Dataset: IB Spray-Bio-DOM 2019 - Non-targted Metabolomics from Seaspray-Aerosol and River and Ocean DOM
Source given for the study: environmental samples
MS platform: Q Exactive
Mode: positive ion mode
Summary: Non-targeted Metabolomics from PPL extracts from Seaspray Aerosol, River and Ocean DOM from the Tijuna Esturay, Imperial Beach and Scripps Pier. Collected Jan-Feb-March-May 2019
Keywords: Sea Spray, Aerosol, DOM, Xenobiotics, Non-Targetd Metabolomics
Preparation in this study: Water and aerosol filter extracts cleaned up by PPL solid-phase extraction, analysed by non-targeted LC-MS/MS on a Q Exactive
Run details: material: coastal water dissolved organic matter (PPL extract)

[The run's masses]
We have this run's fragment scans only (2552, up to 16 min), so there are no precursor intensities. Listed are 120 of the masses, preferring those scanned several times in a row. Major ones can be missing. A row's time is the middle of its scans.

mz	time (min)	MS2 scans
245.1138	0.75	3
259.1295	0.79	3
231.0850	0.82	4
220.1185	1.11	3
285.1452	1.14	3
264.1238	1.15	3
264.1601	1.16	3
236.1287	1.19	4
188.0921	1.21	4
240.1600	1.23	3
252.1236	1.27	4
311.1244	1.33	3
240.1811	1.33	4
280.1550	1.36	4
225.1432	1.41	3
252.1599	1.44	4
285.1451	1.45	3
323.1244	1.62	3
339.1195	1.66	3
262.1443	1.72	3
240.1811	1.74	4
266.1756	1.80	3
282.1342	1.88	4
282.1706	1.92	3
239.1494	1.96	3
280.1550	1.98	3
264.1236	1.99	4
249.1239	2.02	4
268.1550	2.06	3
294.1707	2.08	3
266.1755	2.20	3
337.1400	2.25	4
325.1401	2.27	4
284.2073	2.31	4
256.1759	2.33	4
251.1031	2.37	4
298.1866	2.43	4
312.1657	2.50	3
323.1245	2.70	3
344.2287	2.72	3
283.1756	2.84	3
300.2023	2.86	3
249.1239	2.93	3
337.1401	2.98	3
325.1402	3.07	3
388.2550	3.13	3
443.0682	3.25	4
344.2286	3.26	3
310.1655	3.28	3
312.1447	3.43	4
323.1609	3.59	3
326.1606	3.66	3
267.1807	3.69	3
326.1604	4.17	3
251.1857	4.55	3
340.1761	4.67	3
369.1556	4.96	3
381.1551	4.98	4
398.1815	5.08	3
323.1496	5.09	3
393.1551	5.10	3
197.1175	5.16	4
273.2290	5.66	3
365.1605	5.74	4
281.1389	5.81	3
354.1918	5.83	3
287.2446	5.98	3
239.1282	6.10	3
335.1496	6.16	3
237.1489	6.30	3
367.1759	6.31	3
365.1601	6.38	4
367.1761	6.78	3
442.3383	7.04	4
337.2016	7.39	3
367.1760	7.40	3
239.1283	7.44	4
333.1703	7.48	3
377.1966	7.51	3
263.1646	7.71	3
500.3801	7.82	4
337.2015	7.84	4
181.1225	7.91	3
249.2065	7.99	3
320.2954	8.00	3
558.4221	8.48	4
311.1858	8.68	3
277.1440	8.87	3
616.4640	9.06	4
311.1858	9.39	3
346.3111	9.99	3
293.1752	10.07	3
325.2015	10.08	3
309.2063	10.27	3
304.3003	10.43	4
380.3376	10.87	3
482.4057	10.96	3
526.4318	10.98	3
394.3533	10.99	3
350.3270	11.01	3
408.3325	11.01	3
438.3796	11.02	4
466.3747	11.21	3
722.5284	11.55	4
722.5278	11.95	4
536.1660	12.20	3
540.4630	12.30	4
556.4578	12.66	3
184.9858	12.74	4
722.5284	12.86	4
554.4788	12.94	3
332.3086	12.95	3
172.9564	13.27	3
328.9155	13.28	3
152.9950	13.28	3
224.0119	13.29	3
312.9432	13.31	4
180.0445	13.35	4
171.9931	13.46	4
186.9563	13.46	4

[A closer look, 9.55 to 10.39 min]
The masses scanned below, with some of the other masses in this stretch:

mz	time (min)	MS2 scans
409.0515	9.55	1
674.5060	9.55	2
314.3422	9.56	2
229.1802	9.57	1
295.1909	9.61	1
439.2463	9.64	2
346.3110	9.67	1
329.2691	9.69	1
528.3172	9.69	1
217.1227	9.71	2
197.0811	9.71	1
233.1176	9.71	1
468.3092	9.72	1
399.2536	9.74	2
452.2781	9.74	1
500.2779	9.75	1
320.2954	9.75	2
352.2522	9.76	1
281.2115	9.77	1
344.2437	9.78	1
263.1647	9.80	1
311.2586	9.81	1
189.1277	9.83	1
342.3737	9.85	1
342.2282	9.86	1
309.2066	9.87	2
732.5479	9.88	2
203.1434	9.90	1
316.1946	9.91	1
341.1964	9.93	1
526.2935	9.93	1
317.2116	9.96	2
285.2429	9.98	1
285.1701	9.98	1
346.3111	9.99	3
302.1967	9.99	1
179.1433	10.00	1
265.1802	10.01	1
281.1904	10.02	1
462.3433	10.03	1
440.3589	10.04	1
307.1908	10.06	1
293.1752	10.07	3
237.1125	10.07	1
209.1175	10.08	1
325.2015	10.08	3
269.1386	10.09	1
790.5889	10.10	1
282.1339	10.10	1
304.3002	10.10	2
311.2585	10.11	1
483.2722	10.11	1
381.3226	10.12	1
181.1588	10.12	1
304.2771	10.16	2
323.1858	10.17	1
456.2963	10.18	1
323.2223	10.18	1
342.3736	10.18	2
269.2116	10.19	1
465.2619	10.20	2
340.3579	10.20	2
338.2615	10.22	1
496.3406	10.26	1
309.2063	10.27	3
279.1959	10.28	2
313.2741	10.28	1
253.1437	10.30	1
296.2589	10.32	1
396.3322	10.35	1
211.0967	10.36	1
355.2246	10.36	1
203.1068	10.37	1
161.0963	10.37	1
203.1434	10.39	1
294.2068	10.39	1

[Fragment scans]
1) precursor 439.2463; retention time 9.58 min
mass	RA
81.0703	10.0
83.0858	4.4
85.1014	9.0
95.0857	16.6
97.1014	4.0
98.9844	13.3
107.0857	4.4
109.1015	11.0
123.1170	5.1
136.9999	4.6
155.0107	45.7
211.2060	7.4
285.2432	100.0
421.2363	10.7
Ion formula C20H40O8P+; adduct and structure open. Estimated probability 0.97. Likely class: Glycerophospholipids.
Fragment ions:
  81.0703: C6H9+
  83.0858: C6H11+
  85.1014: C6H13+
  95.0857: C7H11+
  97.1014: C7H13+
  98.9844: H4O4P+
  107.0857: C8H11+
  109.1015: C8H13+
  123.1170: C9H15+
  136.9999: C3H6O4P+
  155.0107: C3H8O5P+
  211.2060: C14H27O+
  285.2432: C17H33O3+
  421.2363: C20H38O7P+ (H2O lost)

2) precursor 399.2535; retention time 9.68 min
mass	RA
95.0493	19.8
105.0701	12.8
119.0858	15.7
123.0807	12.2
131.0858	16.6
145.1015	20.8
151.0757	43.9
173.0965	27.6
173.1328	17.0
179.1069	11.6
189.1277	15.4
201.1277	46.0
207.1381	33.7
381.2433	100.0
Ion formula C25H35O4+; adduct and structure open. Estimated probability 1.00.
Fragment ions:
  95.0493: C6H7O+
  105.0701: C8H9+
  119.0858: C9H11+
  123.0807: C8H11O+
  131.0858: C10H11+
  145.1015: C11H13+
  151.0757: C9H11O2+
  173.0965: C12H13O+
  173.1328: C13H17+
  179.1069: C11H15O2+
  189.1277: C13H17O+
  201.1277: C14H17O+
  207.1381: C13H19O2+
  381.2433: C25H33O3+ (H2O lost)

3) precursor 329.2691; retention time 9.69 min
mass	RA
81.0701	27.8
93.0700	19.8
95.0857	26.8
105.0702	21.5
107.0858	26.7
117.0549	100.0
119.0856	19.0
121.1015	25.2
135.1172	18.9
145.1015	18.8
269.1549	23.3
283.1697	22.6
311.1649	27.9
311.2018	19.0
Likely formula C19H36O4 ([M+H]+, ion C19H37O4+). Estimated probability 0.93.
Fragment ions:
  81.0701: C6H9+
  93.0700: C7H9+
  95.0857: C7H11+
  105.0702: C8H9+
  107.0858: C8H11+
  117.0549: C5H9O3+
  119.0856: C9H11+
  121.1015: C9H13+
  135.1172: C10H15+
  145.1015: C11H13+

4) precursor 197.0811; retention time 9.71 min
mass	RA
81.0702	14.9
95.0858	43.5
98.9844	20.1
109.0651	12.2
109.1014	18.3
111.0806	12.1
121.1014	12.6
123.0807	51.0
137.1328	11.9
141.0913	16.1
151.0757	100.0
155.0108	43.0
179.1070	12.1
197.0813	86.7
Likely formula C10H12O4 ([M+H]+, ion C10H13O4+). Estimated probability 0.77.
Fragment ions:
  81.0702: C6H9+
  95.0858: C7H11+
  109.0651: C7H9O+ (C3H4O3 lost)
  109.1014: C8H13+ (C2O4 lost)
  111.0806: C7H11O+ (C3H2O3 lost)
  123.0807: C8H11O+ (C2H2O3 lost)
  141.0913: C8H13O2+ (C2O2 lost)
  151.0757: C9H11O2+ (CH2O2 lost)
  197.0813: precursor

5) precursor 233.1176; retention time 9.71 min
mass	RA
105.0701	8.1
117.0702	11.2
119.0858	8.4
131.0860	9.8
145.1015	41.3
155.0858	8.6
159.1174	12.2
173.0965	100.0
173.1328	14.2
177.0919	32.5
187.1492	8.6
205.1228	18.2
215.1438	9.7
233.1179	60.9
Ion formula C14H17O3+; adduct and structure open. Estimated probability 1.00.
Fragment ions:
  105.0701: C8H9+
  117.0702: C9H9+
  119.0858: C9H11+
  131.0860: C10H11+
  145.1015: C11H13+ (C3H4O3 lost)
  155.0858: C12H11+ (C2H6O3 lost)
  159.1174: C12H15+ (C2H2O3 lost)
  173.0965: C12H13O+ (C2H4O2 lost)
  177.0919: C11H13O2+ (C3H4O lost)
  205.1228: C13H17O2+ (CO lost)
  233.1179: precursor

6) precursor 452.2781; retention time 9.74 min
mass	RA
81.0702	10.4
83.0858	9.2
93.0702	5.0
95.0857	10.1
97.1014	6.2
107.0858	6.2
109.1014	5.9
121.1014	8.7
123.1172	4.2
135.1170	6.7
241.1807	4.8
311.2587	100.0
[M+H]+ of LPE 16:1, C21H42NO7P (rule-based lipid annotation). The chain is known only by its carbons and double bonds.
Fragment ions:
  81.0702: C6H9+
  83.0858: C6H11+
  93.0702: C7H9+
  95.0857: C7H11+
  97.1014: C7H13+
  107.0858: C8H11+
  109.1014: C8H13+
  121.1014: C9H13+
  123.1172: C9H15+
  135.1170: C10H15+
  241.1807: C14H25O3+
  311.2587: C19H35O3+

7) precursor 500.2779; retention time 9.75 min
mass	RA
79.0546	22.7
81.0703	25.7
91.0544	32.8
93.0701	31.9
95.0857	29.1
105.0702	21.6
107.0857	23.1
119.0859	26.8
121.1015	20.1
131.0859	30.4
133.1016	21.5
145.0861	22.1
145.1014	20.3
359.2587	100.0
Lipid: LPE 20:5 (C25H42NO7P, [M+H]+). The chain is known only by its carbons and double bonds.
Fragment ions:
  79.0546: C6H7+
  81.0703: C6H9+
  91.0544: C7H7+
  93.0701: C7H9+
  95.0857: C7H11+
  105.0702: C8H9+
  107.0857: C8H11+
  119.0859: C9H11+
  121.1015: C9H13+
  131.0859: C10H11+
  133.1016: C10H13+
  145.0861: C7H13O3+
  145.1014: C11H13+
  359.2587: C23H35O3+

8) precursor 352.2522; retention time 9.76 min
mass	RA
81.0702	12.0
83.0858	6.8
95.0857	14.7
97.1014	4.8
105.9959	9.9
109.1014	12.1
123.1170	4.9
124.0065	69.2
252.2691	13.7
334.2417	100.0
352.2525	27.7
Likely formula C17H37NO4S ([M+H]+, ion C17H38NO4S+). Estimated probability 0.99. Likely class: Organic sulfonic acids and derivatives.
Fragment ions:
  81.0702: C6H9+
  83.0858: C6H11+
  95.0857: C7H11+
  97.1014: C7H13+
  105.9959: C2H4NO2S+
  109.1014: C8H13+
  123.1170: C9H15+
  124.0065: C2H6NO3S+
  252.2691: C17H34N+
  334.2417: C17H36NO3S+ (H2O lost)
  352.2525: precursor

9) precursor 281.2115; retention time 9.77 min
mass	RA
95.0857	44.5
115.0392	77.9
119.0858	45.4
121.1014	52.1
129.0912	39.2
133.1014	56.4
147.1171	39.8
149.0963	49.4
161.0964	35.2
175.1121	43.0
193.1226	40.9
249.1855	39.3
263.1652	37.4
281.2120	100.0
Ion formula C17H29O3+; adduct and structure open. Estimated probability 1.00.
Fragment ions:
  95.0857: C7H11+
  115.0392: C5H7O3+
  119.0858: C9H11+
  121.1014: C9H13+
  129.0912: C7H13O2+
  133.1014: C10H13+
  147.1171: C11H15+
  149.0963: C10H13O+
  193.1226: C12H17O2+ (C5H12O lost)
  249.1855: C16H25O2+ (CH4O lost)
  281.2120: precursor

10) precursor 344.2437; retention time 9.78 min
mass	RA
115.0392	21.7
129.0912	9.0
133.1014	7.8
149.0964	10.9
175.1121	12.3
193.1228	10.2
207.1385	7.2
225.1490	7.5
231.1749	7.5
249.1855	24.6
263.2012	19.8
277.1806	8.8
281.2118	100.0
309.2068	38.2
Likely formula C18H30O5 ([M+NH4]+, ion C18H34NO5+). Estimated probability 0.99.
Fragment ions:
  115.0392: C5H7O3+
  129.0912: C7H13O2+
  133.1014: C10H13+
  149.0964: C10H13O+
  175.1121: C12H15O+
  225.1490: C13H21O3+
  231.1749: C16H23O+
  249.1855: C16H25O2+
  263.2012: C17H27O2+
  277.1806: C17H25O3+
  281.2118: C17H29O3+ (CH5NO2 lost)
  309.2068: C18H29O4+ (H2O + NH3 lost)

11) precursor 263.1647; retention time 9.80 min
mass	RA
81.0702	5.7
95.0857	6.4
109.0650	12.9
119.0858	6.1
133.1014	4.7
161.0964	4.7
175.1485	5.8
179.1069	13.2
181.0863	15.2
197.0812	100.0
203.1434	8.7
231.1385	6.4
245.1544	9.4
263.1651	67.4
Ion formula C16H23O3+; adduct and structure open.

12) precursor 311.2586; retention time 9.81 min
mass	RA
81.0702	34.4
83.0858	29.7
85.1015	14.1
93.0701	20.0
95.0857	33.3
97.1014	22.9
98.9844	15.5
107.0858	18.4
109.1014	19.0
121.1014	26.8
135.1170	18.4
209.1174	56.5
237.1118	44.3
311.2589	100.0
Ion formula C19H35O3+; adduct and structure open. Estimated probability 0.99.
Fragment ions:
  81.0702: C6H9+
  83.0858: C6H11+
  85.1015: C6H13+
  93.0701: C7H9+
  95.0857: C7H11+
  97.1014: C7H13+
  107.0858: C8H11+
  109.1014: C8H13+
  121.1014: C9H13+
  135.1170: C10H15+
  311.2589: precursor

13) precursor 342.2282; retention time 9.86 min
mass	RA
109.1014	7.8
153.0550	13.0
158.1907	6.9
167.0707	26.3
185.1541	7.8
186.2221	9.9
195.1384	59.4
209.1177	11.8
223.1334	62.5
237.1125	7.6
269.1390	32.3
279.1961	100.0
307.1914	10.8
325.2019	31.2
Ion formula C18H32NO5+; adduct and structure open. Estimated probability 0.98.
Fragment ions:
  109.1014: C8H13+
  153.0550: C8H9O3+
  158.1907: C10H24N+
  167.0707: C9H11O3+
  185.1541: C11H21O2+
  186.2221: C12H28N+
  195.1384: C12H19O2+
  209.1177: C12H17O3+
  223.1334: C13H19O3+
  269.1390: C14H21O5+ (C4H11N lost)
  279.1961: C17H27O3+ (CH5NO2 lost)
  307.1914: C18H27O4+ (H2O + NH3 lost)
  325.2019: C18H29O5+ (NH3 lost)

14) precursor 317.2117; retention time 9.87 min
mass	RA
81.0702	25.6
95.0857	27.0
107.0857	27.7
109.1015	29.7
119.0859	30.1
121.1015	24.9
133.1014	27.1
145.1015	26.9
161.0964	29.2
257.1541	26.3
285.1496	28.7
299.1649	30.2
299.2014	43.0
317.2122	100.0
Likely formula C20H28O3 ([M+H]+, ion C20H29O3+). Estimated probability 0.71.
Fragment ions:
  81.0702: C6H9+
  95.0857: C7H11+
  107.0857: C8H11+
  109.1015: C8H13+
  119.0859: C9H11+
  121.1015: C9H13+
  133.1014: C10H13+
  145.1015: C11H13+
  161.0964: C11H13O+
  257.1541: C17H21O2+ (C3H8O lost)
  299.2014: C20H27O2+ (H2O lost)
  317.2122: precursor

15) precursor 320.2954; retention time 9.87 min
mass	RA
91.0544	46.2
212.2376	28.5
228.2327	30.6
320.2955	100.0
Likely formula C21H38NO ([M]+, ion C21H38NO+). Estimated probability 0.91. Likely class: Benzene and substituted derivatives.
Fragment ions:
  91.0544: C7H7+
  212.2376: C14H30N+
  228.2327: C14H30NO+ (C7H8 lost)
  320.2955: precursor

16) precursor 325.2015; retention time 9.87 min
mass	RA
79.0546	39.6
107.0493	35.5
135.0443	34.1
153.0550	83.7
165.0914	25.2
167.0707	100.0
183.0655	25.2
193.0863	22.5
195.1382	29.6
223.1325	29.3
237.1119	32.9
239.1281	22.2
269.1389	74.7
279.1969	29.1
Likely formula C18H28O5 ([M+H]+, ion C18H29O5+). Estimated probability 0.88.
Fragment ions:
  79.0546: C6H7+
  107.0493: C7H7O+
  135.0443: C8H7O2+
  153.0550: C8H9O3+
  165.0914: C10H13O2+
  167.0707: C9H11O3+
  183.0655: C9H11O4+
  193.0863: C11H13O3+
  195.1382: C12H19O2+
  223.1325: C13H19O3+
  237.1119: C13H17O4+ (C5H12O lost)
  239.1281: C13H19O4+ (C5H10O lost)
  269.1389: C14H21O5+ (C4H8 lost)
  279.1969: C17H27O3+ (CH2O2 lost)

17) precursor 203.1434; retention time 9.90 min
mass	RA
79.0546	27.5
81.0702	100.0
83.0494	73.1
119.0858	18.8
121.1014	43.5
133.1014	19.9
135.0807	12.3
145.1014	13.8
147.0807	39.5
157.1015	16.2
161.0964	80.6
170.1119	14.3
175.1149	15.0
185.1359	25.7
Mass differences fit C3H6 to 161.0964, C2H6O to 157.1015, C4H8 to 147.0807, C5H8 to 135.0807. Candidate ion formulas, none certain: C14H19O+, score 0.96. Under C14H19O+: peaks explained: 161.0964 C11H13O+, 157.1015 C12H13+, 147.0807 C10H11O+, 145.1014 C11H13+, 135.0807 C9H11O+, 133.1014 C10H13+, 121.1014 C9H13+, 119.0858 C9H11+, 83.0494 C5H7O+, 81.0702 C6H9+, 79.0546 C6H7+.

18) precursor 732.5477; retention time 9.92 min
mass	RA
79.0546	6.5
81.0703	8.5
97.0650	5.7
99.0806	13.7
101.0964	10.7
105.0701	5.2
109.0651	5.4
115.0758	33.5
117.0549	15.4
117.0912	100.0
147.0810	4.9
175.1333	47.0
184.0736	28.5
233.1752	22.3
Likely PPG (12), CC(O)COC(C)COC(C)COC(C)COC(C)COC(C)COC(C)COC(C)COC(C)COC(C)COC(C)COC(C)CO (C36H74O13, [M+NH4]+). Estimated probability 0.84. Likely class: Organooxygen compounds.
Ranked candidates for C36H74O13 [M+NH4]+:
  PPG (12), CC(O)COC(C)COC(C)COC(C)COC(C)COC(C)COC(C)COC(C)COC(C)COC(C)COC(C)COC(C)CO: 84%
  none of these: 16%
Fragment ions:
  79.0546: C6H7+
  81.0703: C6H9+
  97.0650: C6H9O+
  99.0806: C6H11O+
  101.0964: C6H13O+
  105.0701: C8H9+
  109.0651: C7H9O+
  115.0758: C6H11O2+
  117.0549: C5H9O3+
  117.0912: C6H13O2+
  147.0810: C10H11O+
  175.1333: C9H19O3+
  233.1752: C12H25O4+

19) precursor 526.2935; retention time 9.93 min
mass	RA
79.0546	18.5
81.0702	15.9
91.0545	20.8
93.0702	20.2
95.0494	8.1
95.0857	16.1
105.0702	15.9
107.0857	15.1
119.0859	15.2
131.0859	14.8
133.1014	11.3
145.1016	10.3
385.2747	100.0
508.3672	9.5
Ion formula C27H45NO7P+; adduct and structure open. Estimated probability 1.00. Likely class: Glycerophospholipids.
Fragment ions:
  79.0546: C6H7+
  81.0702: C6H9+
  91.0545: C7H7+
  93.0702: C7H9+
  95.0494: C6H7O+
  95.0857: C7H11+
  105.0702: C8H9+
  107.0857: C8H11+
  119.0859: C9H11+
  131.0859: C10H11+
  133.1014: C10H13+
  145.1016: C11H13+
  385.2747: C25H37O3+

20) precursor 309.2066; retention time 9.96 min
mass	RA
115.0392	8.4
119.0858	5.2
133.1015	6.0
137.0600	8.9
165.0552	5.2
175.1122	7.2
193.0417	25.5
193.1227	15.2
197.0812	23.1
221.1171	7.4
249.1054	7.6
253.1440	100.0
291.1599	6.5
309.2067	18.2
Likely formula C18H28O4 ([M+H]+, ion C18H29O4+). Estimated probability 0.83.
Fragment ions:
  115.0392: C5H7O3+
  119.0858: C9H11+
  133.1015: C10H13+
  137.0600: C8H9O2+
  165.0552: C9H9O3+
  175.1122: C12H15O+
  193.1227: C12H17O2+
  197.0812: C10H13O4+
  221.1171: C13H17O3+ (C5H12O lost)
  253.1440: C14H21O4+ (C4H8 lost)
  309.2067: precursor

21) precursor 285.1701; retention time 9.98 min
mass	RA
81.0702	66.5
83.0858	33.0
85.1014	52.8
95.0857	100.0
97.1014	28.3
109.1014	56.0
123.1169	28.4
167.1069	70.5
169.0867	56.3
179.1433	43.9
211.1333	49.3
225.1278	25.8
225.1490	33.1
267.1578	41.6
Likely formula C15H24O5 ([M+H]+, ion C15H25O5+). Estimated probability 0.76.
Fragment ions:
  81.0702: C6H9+
  83.0858: C6H11+
  85.1014: C6H13+
  95.0857: C7H11+
  97.1014: C7H13+
  109.1014: C8H13+
  123.1169: C9H15+
  167.1069: C10H15O2+
  169.0867: C9H13O3+
  179.1433: C12H19O+
  211.1333: C12H19O3+ (C3H6O2 lost)
  225.1490: C13H21O3+ (C2H4O2 lost)

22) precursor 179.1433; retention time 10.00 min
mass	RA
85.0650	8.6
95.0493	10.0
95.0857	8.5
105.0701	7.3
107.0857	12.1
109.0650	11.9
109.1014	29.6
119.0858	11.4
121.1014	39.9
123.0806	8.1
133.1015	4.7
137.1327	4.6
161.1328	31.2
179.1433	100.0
Ion formula C12H19O+; adduct and structure open. Estimated probability 1.00.
Fragment ions:
  85.0650: C5H9O+ (C7H10 lost)
  95.0493: C6H7O+ (C6H12 lost)
  95.0857: C7H11+ (C5H8O lost)
  105.0701: C8H9+ (C4H10O lost)
  107.0857: C8H11+ (C4H8O lost)
  109.0650: C7H9O+ (C5H10 lost)
  109.1014: C8H13+ (C4H6O lost)
  119.0858: C9H11+ (C3H8O lost)
  121.1014: C9H13+ (C3H6O lost)
  123.0806: C8H11O+ (C4H8 lost)
  133.1015: C10H13+ (C2H6O lost)
  137.1327: C10H17+ (C2H2O lost)
  161.1328: C12H17+ (H2O lost)
  179.1433: precursor

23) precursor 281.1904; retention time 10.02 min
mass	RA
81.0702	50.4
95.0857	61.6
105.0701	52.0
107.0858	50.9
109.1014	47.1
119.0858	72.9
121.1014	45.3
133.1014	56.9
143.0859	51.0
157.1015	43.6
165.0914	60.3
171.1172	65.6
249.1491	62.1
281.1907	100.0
Ion formula C20H25O+; adduct and structure open. Estimated probability 0.97.
Fragment ions:
  81.0702: C6H9+
  95.0857: C7H11+
  105.0701: C8H9+
  107.0858: C8H11+
  109.1014: C8H13+
  119.0858: C9H11+
  121.1014: C9H13+
  133.1014: C10H13+
  143.0859: C11H11+
  157.1015: C12H13+
  171.1172: C13H15+
  281.1907: precursor

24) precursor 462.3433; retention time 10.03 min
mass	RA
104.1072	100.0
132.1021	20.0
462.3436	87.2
Ion formula C24H48NO7+; adduct and structure open. Estimated probability 0.90.
Fragment ions:
  104.1072: C5H14NO+
  132.1021: C6H14NO2+
  462.3436: precursor

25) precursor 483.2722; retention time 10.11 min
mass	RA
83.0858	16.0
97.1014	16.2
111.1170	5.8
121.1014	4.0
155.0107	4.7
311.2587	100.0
Likely formula C22H43O9P ([M+H]+, ion C22H44O9P+). Estimated probability 0.99. Likely class: Glycerophospholipids.
Fragment ions:
  83.0858: C6H11+
  97.1014: C7H13+
  111.1170: C8H15+
  121.1014: C9H13+
  155.0107: C3H8O5P+
  311.2587: C19H35O3+

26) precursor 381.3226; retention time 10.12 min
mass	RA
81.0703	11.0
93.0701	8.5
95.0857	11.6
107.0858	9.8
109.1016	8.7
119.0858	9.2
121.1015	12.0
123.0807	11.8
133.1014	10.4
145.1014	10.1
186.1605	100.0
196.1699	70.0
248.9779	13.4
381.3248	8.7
By mass alone: 145.1014 C11H13+, 133.1014 C10H13+, 123.0807 C8H11O+, 121.1015 C9H13+, 119.0858 C9H11+, 109.1016 C8H13+, 107.0858 C8H11+, 95.0857 C7H11+, 93.0701 C7H9+, 81.0703 C6H9+. Candidate ion formulas, none certain: C21H41N4O2+, score 0.17.

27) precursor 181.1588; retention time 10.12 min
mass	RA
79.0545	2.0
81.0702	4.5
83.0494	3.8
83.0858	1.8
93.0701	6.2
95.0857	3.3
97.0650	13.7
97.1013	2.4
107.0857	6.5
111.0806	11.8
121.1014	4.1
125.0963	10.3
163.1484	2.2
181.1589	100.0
Ion formula C12H21O+; adduct and structure open. Estimated probability 1.00.
Fragment ions:
  79.0545: C6H7+
  81.0702: C6H9+
  83.0494: C5H7O+ (C7H14 lost)
  83.0858: C6H11+ (C6H10O lost)
  93.0701: C7H9+ (C5H12O lost)
  95.0857: C7H11+ (C5H10O lost)
  97.0650: C6H9O+ (C6H12 lost)
  97.1013: C7H13+ (C5H8O lost)
  107.0857: C8H11+ (C4H10O lost)
  111.0806: C7H11O+ (C5H10 lost)
  121.1014: C9H13+ (C3H8O lost)
  125.0963: C8H13O+ (C4H8 lost)
  163.1484: C12H19+ (H2O lost)
  181.1589: precursor

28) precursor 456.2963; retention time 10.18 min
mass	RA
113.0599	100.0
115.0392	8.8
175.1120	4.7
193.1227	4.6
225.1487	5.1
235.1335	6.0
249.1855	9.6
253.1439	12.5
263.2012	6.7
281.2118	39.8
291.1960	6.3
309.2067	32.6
Ion formula C24H42NO7+; adduct and structure open. Estimated probability 0.99.
Fragment ions:
  113.0599: C6H9O2+
  115.0392: C5H7O3+
  175.1120: C12H15O+
  193.1227: C12H17O2+
  225.1487: C13H21O3+
  235.1335: C14H19O3+
  249.1855: C16H25O2+
  253.1439: C14H21O4+
  263.2012: C17H27O2+
  281.2118: C17H29O3+
  291.1960: C18H27O3+
  309.2067: C18H29O4+

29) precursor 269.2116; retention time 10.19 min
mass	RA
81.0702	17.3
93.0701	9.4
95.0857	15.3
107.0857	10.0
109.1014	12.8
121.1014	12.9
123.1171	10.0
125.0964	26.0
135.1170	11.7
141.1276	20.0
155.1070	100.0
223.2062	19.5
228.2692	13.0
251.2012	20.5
Ion formula C16H29O3+; adduct and structure open. Estimated probability 0.99.
Fragment ions:
  81.0702: C6H9+
  93.0701: C7H9+
  95.0857: C7H11+
  107.0857: C8H11+
  109.1014: C8H13+
  121.1014: C9H13+
  123.1171: C9H15+
  125.0964: C8H13O+
  135.1170: C10H15+
  141.1276: C9H17O+
  155.1070: C9H15O2+
  223.2062: C15H27O+ (CH2O2 lost)
  251.2012: C16H27O2+ (H2O lost)

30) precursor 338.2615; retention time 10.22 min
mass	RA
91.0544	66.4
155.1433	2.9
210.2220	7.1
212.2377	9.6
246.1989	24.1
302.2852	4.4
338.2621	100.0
Ion formula C21H37ClN+; adduct and structure open. Estimated probability 1.00. Likely class: Benzene and substituted derivatives.
Fragment ions:
  91.0544: C7H7+
  210.2220: C14H28N+
  212.2377: C14H30N+
  246.1989: C14H29ClN+ (C7H8 lost)
  302.2852: C21H36N+ (HCl lost)
  338.2621: precursor

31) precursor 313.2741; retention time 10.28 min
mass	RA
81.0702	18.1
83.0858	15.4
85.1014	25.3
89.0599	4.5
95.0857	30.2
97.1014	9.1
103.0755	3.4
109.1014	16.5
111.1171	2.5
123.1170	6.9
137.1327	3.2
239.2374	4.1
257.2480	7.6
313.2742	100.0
Ion formula C19H37O3+; adduct and structure open. Estimated probability 1.00.
Fragment ions:
  81.0702: C6H9+
  83.0858: C6H11+
  85.1014: C6H13+
  95.0857: C7H11+
  97.1014: C7H13+
  103.0755: C5H11O2+
  109.1014: C8H13+
  111.1171: C8H15+
  123.1170: C9H15+
  137.1327: C10H17+
  239.2374: C16H31O+ (C3H6O2 lost)
  257.2480: C16H33O2+ (C3H4O lost)
  313.2742: precursor

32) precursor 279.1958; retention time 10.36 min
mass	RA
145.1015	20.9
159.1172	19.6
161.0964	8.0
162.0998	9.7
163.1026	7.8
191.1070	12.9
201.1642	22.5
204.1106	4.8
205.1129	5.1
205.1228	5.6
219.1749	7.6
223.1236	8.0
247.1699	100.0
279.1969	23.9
Ion formula C17H27O3+; adduct and structure open. Estimated probability 1.00.
Fragment ions:
  145.1015: C11H13+
  159.1172: C12H15+
  161.0964: C11H13O+
  191.1070: C12H15O2+ (C5H12O lost)
  201.1642: C15H21+ (C2H6O3 lost)
  205.1228: C13H17O2+ (C4H10O lost)
  219.1749: C15H23O+ (C2H4O2 lost)
  247.1699: C16H23O2+ (CH4O lost)
  279.1969: precursor

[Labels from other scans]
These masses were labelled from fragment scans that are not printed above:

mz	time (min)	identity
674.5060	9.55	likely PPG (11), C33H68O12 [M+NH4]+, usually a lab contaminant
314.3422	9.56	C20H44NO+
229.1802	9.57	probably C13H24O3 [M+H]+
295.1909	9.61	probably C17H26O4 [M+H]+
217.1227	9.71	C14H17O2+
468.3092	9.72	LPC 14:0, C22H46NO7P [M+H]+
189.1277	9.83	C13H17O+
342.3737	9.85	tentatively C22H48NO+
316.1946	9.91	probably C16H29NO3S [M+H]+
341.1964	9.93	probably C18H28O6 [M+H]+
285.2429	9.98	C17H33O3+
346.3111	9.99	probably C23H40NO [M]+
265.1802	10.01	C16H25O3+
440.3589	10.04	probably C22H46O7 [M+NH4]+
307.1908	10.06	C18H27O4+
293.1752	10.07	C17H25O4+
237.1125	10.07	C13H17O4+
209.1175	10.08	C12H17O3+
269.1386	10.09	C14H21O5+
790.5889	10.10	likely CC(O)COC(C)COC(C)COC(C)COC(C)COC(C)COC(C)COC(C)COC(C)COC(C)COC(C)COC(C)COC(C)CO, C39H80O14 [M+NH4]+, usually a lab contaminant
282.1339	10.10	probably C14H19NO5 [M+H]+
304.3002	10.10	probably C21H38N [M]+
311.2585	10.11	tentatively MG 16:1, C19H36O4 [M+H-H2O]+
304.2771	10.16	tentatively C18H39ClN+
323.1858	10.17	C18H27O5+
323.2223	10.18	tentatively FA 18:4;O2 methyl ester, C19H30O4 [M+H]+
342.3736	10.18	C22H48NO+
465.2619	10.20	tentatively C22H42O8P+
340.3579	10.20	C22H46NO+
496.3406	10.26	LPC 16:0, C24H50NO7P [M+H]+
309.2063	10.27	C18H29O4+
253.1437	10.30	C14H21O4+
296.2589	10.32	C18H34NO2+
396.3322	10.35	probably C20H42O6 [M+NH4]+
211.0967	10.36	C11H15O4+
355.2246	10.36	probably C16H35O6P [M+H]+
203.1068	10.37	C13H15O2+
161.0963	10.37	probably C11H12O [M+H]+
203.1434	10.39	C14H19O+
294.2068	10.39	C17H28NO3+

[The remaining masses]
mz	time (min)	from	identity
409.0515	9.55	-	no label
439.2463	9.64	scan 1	C20H40O8P+
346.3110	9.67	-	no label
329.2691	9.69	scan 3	probably C19H36O4 [M+H]+
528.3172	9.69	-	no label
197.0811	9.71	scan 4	probably C10H12O4 [M+H]+
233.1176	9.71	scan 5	C14H17O3+
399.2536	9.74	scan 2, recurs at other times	C25H35O4+ (perhaps background, or a peak's tail)
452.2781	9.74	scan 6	LPE 16:1, C21H42NO7P [M+H]+
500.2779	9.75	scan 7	LPE 20:5, C25H42NO7P [M+H]+
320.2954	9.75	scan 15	probably C21H38NO [M]+
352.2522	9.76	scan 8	probably C17H37NO4S [M+H]+
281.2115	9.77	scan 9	C17H29O3+
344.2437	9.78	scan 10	probably C18H30O5 [M+NH4]+
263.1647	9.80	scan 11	probably C16H23O3+
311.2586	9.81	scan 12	C19H35O3+
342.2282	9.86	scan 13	C18H32NO5+
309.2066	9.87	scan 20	probably C18H28O4 [M+H]+
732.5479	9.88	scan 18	likely PPG (12), C36H74O13 [M+NH4]+, usually a lab contaminant
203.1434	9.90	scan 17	no label
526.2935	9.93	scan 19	C27H45NO7P+
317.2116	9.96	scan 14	probably C20H28O3 [M+H]+
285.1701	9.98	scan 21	probably C15H24O5 [M+H]+
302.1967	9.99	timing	probably [M+NH4]+ of the molecule that gives 285.1701 (C15H24O5)
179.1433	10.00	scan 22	C12H19O+
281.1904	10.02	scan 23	C20H25O+
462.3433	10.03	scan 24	C24H48NO7+
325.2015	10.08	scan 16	probably C18H28O5 [M+H]+
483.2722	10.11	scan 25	probably C22H43O9P [M+H]+
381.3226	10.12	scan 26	no label
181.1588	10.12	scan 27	C12H21O+
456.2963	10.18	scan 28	C24H42NO7+
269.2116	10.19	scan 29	C16H29O3+
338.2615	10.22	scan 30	C21H37ClN+
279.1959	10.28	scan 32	C17H27O3+
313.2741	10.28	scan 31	C19H37O3+

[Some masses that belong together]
- At 9.98 min, 2 masses probably come from one molecule, C15H24O5: 285.1701 [M+H]+ and 302.1967 [M+NH4]+.